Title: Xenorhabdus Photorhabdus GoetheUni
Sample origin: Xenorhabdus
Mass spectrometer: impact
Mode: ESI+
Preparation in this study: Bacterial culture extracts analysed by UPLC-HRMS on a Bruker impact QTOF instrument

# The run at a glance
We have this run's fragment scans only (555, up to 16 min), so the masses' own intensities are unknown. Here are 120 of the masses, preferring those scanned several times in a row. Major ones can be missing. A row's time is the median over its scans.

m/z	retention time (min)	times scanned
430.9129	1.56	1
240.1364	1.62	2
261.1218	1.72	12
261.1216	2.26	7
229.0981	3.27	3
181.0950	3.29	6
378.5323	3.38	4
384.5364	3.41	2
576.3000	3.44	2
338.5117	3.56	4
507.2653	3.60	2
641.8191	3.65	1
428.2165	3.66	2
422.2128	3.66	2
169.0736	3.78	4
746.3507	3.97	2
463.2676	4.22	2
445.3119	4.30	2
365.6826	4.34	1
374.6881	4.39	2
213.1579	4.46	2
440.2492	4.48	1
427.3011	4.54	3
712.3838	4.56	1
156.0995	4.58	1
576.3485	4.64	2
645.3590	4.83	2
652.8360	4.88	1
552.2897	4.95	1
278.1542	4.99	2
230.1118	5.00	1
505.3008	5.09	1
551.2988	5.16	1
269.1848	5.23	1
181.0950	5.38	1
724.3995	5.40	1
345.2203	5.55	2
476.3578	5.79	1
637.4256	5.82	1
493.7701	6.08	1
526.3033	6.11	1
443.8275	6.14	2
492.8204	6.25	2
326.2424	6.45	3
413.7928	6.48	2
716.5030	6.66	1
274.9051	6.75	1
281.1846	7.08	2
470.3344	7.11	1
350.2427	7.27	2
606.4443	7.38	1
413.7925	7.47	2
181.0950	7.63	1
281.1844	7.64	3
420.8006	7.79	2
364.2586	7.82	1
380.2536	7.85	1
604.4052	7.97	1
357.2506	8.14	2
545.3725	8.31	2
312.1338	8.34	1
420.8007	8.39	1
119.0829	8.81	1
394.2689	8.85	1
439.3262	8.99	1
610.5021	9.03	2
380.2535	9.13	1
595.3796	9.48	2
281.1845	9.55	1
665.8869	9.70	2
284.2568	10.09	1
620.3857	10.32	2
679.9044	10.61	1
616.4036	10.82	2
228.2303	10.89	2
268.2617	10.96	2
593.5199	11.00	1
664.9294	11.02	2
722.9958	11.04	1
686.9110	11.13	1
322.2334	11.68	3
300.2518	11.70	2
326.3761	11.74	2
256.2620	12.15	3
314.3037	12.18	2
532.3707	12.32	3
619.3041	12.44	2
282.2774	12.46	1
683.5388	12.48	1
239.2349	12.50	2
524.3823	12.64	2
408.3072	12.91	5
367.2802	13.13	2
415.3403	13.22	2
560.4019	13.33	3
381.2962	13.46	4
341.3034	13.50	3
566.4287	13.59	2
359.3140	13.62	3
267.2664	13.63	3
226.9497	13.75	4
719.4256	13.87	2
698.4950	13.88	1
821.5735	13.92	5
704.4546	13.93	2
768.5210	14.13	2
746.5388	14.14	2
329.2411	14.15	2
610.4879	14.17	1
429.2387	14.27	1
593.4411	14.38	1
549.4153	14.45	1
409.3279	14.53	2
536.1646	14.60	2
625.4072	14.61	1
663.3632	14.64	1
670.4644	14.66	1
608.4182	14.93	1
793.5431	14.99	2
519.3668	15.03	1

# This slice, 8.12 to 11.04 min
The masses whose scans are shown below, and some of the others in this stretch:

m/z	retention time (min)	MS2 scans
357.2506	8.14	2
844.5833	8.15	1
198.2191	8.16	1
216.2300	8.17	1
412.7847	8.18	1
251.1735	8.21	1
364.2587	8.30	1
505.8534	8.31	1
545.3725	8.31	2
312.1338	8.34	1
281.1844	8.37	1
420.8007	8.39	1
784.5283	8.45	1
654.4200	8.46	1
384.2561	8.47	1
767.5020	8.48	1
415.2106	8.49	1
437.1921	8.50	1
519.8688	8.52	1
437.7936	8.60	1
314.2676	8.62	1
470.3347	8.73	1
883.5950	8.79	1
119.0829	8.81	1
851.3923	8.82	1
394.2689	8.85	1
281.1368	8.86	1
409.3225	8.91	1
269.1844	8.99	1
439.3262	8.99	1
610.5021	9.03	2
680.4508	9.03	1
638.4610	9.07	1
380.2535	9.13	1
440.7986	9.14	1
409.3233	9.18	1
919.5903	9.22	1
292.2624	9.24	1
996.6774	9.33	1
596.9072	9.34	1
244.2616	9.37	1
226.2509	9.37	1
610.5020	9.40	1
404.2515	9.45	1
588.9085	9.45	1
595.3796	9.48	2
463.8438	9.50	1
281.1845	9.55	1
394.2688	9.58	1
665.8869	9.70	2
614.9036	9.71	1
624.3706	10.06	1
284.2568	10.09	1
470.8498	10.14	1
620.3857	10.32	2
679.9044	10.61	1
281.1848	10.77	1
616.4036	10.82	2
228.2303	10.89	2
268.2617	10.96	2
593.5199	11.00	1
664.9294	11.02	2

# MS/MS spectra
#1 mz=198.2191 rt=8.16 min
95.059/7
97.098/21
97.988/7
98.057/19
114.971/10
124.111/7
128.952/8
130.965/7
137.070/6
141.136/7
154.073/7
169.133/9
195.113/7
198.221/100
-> Tentative composition C13H28N+. This scan alone may not settle the call.

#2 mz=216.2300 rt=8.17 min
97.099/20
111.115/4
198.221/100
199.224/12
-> C13H30NO+; most likely C13H29NO as [M+H]+. No structure assigned. This scan alone may not settle the call.
Annotated peaks: 198.221 C13H28N+ (loss of H2O); 97.099 C7H13+

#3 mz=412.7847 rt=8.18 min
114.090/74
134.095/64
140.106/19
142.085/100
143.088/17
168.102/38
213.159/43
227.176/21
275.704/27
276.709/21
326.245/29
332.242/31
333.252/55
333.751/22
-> Unassigned.

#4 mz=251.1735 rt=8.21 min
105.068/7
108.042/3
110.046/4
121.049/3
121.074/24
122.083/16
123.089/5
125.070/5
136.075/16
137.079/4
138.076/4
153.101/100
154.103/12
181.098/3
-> C14H23N2O2+; most likely C14H22N2O2 as [M+H]+. No structure assigned.
Annotated peaks: 153.101 C8H13N2O+ (loss of C6H10O); 136.075 C8H10NO+; 125.070 C6H9N2O+; 123.089 C7H11N2+; 121.074 C7H9N2+; 105.068 C8H9+

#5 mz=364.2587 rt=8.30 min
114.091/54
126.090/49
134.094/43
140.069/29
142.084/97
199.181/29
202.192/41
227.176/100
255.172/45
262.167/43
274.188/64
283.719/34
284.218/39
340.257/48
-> Ranked ion formulas (unconfirmed): C20H34N3O3+ 0.26.

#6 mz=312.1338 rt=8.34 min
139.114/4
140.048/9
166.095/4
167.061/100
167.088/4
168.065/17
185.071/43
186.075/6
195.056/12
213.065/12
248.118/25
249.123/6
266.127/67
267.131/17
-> [M+H]+ of C17H17N3O3; best candidate, uncertain: CC(C)C(NC(=O)c1cc2c(cn1)[nH]c1ccccc12)C(=O)O.
Annotated peaks: 266.127 C16H16N3O+ (loss of CH2O2); 248.118 C16H14N3+ (loss of CH2O2 + H2O); 213.065 C12H9N2O2+ (loss of C5H9NO); 185.071 C11H9N2O+; 167.061 C11H7N2+; 140.048 C10H6N+
Chance of each structure for C17H17N3O3 [M+H]+: CC(C)C(NC(=O)c1cc2c(cn1)[nH]c1ccccc12)C(=O)O 0.55; CC(C)C(NC(=O)c1nccc2c1[nH]c1ccccc12)C(=O)O (in silico) 0.05; not listed 0.40

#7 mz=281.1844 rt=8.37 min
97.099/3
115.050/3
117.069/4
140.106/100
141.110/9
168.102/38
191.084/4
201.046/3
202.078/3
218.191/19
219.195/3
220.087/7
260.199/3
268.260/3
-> C15H25N2O3+; most likely C15H24N2O3 as [M+H]+. No structure assigned.
Annotated peaks: 168.102 C9H14NO2+; 140.106 C8H14NO+

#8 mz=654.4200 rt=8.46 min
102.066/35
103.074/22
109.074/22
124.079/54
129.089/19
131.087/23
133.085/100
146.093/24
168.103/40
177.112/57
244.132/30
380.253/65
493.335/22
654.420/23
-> No annotation.

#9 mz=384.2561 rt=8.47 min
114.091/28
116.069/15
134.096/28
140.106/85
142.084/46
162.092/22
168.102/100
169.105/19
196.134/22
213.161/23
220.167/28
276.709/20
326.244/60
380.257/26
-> Fragments with one fitting formula: 116.069 C5H10NO2+.

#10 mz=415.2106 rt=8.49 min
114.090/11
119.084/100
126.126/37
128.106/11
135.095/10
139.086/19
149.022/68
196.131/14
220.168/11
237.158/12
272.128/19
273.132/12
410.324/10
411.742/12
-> C24H31O6+; most likely C24H30O6 as [M+H]+. No structure assigned. This scan alone may not settle the call.
Annotated peaks: 273.132 C13H21O6+; 149.022 C8H5O3+; 119.084 C9H11+

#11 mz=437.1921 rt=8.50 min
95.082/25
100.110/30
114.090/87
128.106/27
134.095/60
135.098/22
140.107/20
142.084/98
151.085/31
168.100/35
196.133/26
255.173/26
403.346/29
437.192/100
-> Comes out with scan 10, and the two masses fit one molecule, C24H30O6, as [M+H]+ there and [M+Na]+ here. So this ion is probably C24H30NaO6+.

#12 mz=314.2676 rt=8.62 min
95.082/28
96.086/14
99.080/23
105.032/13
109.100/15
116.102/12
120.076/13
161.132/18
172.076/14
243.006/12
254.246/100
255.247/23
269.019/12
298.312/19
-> Tentative composition C18H36NO3+.
Annotated peaks: 254.246 C16H32NO+ (loss of C2H4O2); 161.132 C12H17+; 109.100 C8H13+; 105.032 C7H5O+; 99.080 C6H11O+

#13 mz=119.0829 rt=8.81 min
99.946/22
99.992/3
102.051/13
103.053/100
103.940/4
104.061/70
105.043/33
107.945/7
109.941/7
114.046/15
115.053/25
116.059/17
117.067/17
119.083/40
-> Tentative composition C9H11+.
Annotated peaks: 119.083 C9H11+ (precursor); 103.053 C8H7+ (loss of CH4)

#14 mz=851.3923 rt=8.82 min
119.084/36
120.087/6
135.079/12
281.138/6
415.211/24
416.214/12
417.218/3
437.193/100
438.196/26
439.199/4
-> Tentative composition C48H60NaO12+. This scan alone may not settle the call.
Annotated peaks: 281.138 C15H21O5+; 135.079 C9H11O+; 119.084 C9H11+

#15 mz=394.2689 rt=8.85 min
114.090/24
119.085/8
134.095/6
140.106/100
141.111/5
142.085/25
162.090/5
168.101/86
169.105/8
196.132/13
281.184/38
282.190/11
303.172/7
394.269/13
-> Tentative composition C21H36N3O4+.
Annotated peaks: 394.269 C21H36N3O4+ (precursor); 196.132 C11H18NO2+; 168.101 C9H14NO2+; 162.090 C10H12NO+; 142.085 C7H12NO2+; 140.106 C8H14NO+; 134.095 C9H12N+; 119.085 C9H11+; 114.090 C6H12NO+

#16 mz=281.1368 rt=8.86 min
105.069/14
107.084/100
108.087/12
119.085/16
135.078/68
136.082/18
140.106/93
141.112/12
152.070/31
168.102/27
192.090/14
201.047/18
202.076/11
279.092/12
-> Tentative composition C15H21O5+. Much of the strong signal is not assigned to this ion.

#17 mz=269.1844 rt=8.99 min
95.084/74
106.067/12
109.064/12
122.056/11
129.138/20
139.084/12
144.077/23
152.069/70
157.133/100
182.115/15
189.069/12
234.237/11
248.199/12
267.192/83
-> Fragments with one fitting formula: 129.138 C7H17N2+.

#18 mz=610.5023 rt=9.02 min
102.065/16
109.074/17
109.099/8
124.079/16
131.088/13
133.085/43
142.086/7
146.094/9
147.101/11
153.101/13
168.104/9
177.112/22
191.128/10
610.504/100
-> Tentative composition C36H68NO6+.
Annotated peaks: 610.504 C36H68NO6+ (precursor); 191.128 C9H19O4+; 147.101 C7H15O3+; 109.099 C8H13+

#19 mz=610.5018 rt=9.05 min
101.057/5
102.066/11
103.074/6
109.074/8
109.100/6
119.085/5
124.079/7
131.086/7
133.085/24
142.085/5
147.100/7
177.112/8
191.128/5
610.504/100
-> Tentative composition C36H68NO6+.
Annotated peaks: 610.504 C36H68NO6+ (precursor); 147.100 C7H15O3+; 119.085 C9H11+; 109.100 C8H13+; 103.074 C5H11O2+; 101.057 C5H9O2+

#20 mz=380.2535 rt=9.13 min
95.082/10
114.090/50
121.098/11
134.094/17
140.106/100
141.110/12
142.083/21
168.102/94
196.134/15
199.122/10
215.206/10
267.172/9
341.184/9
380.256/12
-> Tentative composition C20H34N3O4+.
Annotated peaks: 267.172 C19H23O+; 199.122 C13H15N2+; 168.102 C9H14NO2+; 140.106 C8H14NO+; 134.094 C9H12N+; 121.098 C9H13+; 114.090 C6H12NO+

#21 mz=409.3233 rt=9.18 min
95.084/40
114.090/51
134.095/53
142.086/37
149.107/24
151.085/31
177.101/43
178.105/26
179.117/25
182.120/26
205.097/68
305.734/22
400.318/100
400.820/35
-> Unassigned.

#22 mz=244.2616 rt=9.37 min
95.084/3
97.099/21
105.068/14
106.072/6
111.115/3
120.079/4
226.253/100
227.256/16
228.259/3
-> Tentatively the lipid SPB 15:0;O (C15H33NO, [M+H]+).
Annotated peaks: 226.253 C15H32N+ (loss of H2O); 97.099 C7H13+

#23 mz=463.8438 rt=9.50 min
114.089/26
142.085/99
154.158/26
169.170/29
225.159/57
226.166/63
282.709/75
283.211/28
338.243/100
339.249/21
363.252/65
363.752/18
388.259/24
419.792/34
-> Fragments with one fitting formula: 169.170 C10H21N2+, 154.158 C10H20N+.

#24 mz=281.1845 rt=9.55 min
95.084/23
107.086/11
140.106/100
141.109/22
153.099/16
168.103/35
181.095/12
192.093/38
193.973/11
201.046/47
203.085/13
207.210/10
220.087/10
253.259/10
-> Fragments with one fitting formula: 107.086 C8H11+.

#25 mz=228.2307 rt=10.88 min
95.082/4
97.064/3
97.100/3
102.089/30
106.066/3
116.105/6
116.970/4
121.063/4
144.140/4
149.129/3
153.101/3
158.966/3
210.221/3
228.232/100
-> Tentative composition C14H30NO+.
Annotated peaks: 228.232 C14H30NO+ (precursor); 210.221 C14H28N+ (loss of H2O); 116.105 C6H14NO+; 102.089 C5H12NO+; 97.100 C7H13+; 97.064 C6H9O+
Chance of each structure for C14H29NO [M+H]+: Tetradecanamide, CCCCCCCCCCCCCC(N)=O 0.26; CC(=O)NCCCCCCCCCC(C)C (in silico) 0.03; not listed 0.71

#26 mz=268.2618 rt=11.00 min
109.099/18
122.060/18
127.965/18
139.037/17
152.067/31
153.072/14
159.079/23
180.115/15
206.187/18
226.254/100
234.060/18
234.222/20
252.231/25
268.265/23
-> Composition C17H34NO+; not identified further. This scan alone may not settle the call.

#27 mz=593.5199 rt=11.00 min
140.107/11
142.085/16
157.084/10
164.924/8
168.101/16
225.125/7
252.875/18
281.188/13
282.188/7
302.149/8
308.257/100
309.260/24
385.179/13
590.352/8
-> Fragments with one fitting formula: 140.107 C8H14NO+. Ranked ion formulas (unconfirmed): C36H69N2O4+ 0.09.

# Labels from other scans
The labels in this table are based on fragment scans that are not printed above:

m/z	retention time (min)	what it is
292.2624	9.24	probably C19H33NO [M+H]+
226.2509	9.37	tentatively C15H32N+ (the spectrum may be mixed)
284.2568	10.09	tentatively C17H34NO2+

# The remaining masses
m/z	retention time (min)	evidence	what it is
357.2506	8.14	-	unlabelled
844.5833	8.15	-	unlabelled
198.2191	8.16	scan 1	tentatively C13H28N+
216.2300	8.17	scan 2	probably C13H29NO [M+H]+
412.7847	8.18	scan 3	unlabelled
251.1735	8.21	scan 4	probably C14H22N2O2 [M+H]+
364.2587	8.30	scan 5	unlabelled
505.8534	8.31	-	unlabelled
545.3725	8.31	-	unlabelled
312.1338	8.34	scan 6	tentatively CC(C)C(NC(=O)c1cc2c(cn1)[nH]c1ccccc12)C(=O)O, C17H17N3O3 [M+H]+
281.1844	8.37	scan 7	probably C15H24N2O3 [M+H]+
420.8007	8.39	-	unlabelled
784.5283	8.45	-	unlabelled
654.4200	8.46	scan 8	unlabelled
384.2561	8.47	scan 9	unlabelled
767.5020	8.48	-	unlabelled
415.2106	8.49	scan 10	probably C24H30O6 [M+H]+
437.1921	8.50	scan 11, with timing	probably [M+Na]+ of the molecule that gives 415.2106 (C24H30O6)
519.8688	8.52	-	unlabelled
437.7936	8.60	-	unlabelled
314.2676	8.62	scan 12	tentatively C18H36NO3+
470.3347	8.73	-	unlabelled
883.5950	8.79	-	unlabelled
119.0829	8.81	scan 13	tentatively C9H11+
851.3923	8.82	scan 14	tentatively C48H60NaO12+
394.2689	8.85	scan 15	tentatively C21H36N3O4+
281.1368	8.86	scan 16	tentatively C15H21O5+ (the spectrum may be mixed)
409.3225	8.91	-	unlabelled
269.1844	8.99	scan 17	unlabelled
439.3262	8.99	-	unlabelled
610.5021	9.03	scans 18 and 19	tentatively C36H68NO6+
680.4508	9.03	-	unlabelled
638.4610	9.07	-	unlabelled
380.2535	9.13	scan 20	tentatively C20H34N3O4+
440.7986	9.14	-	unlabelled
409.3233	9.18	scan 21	unlabelled
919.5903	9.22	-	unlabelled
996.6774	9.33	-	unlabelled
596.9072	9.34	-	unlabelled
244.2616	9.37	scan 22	tentatively SPB 15:0;O, C15H33NO [M+H]+
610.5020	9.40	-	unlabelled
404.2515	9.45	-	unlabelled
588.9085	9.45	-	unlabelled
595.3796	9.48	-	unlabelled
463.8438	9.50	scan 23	unlabelled
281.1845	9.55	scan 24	unlabelled
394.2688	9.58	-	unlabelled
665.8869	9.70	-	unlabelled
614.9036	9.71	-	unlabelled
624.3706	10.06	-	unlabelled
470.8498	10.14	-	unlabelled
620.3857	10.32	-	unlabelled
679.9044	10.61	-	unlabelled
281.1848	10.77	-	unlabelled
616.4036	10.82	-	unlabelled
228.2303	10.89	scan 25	tentatively C14H30NO+
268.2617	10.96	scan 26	probably C17H34NO+
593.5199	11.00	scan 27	unlabelled
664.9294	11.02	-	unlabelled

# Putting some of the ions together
- At 8.49 min, 2 masses probably come from one molecule, C24H30O6: 415.2106 [M+H]+ and 437.1921 [M+Na]+.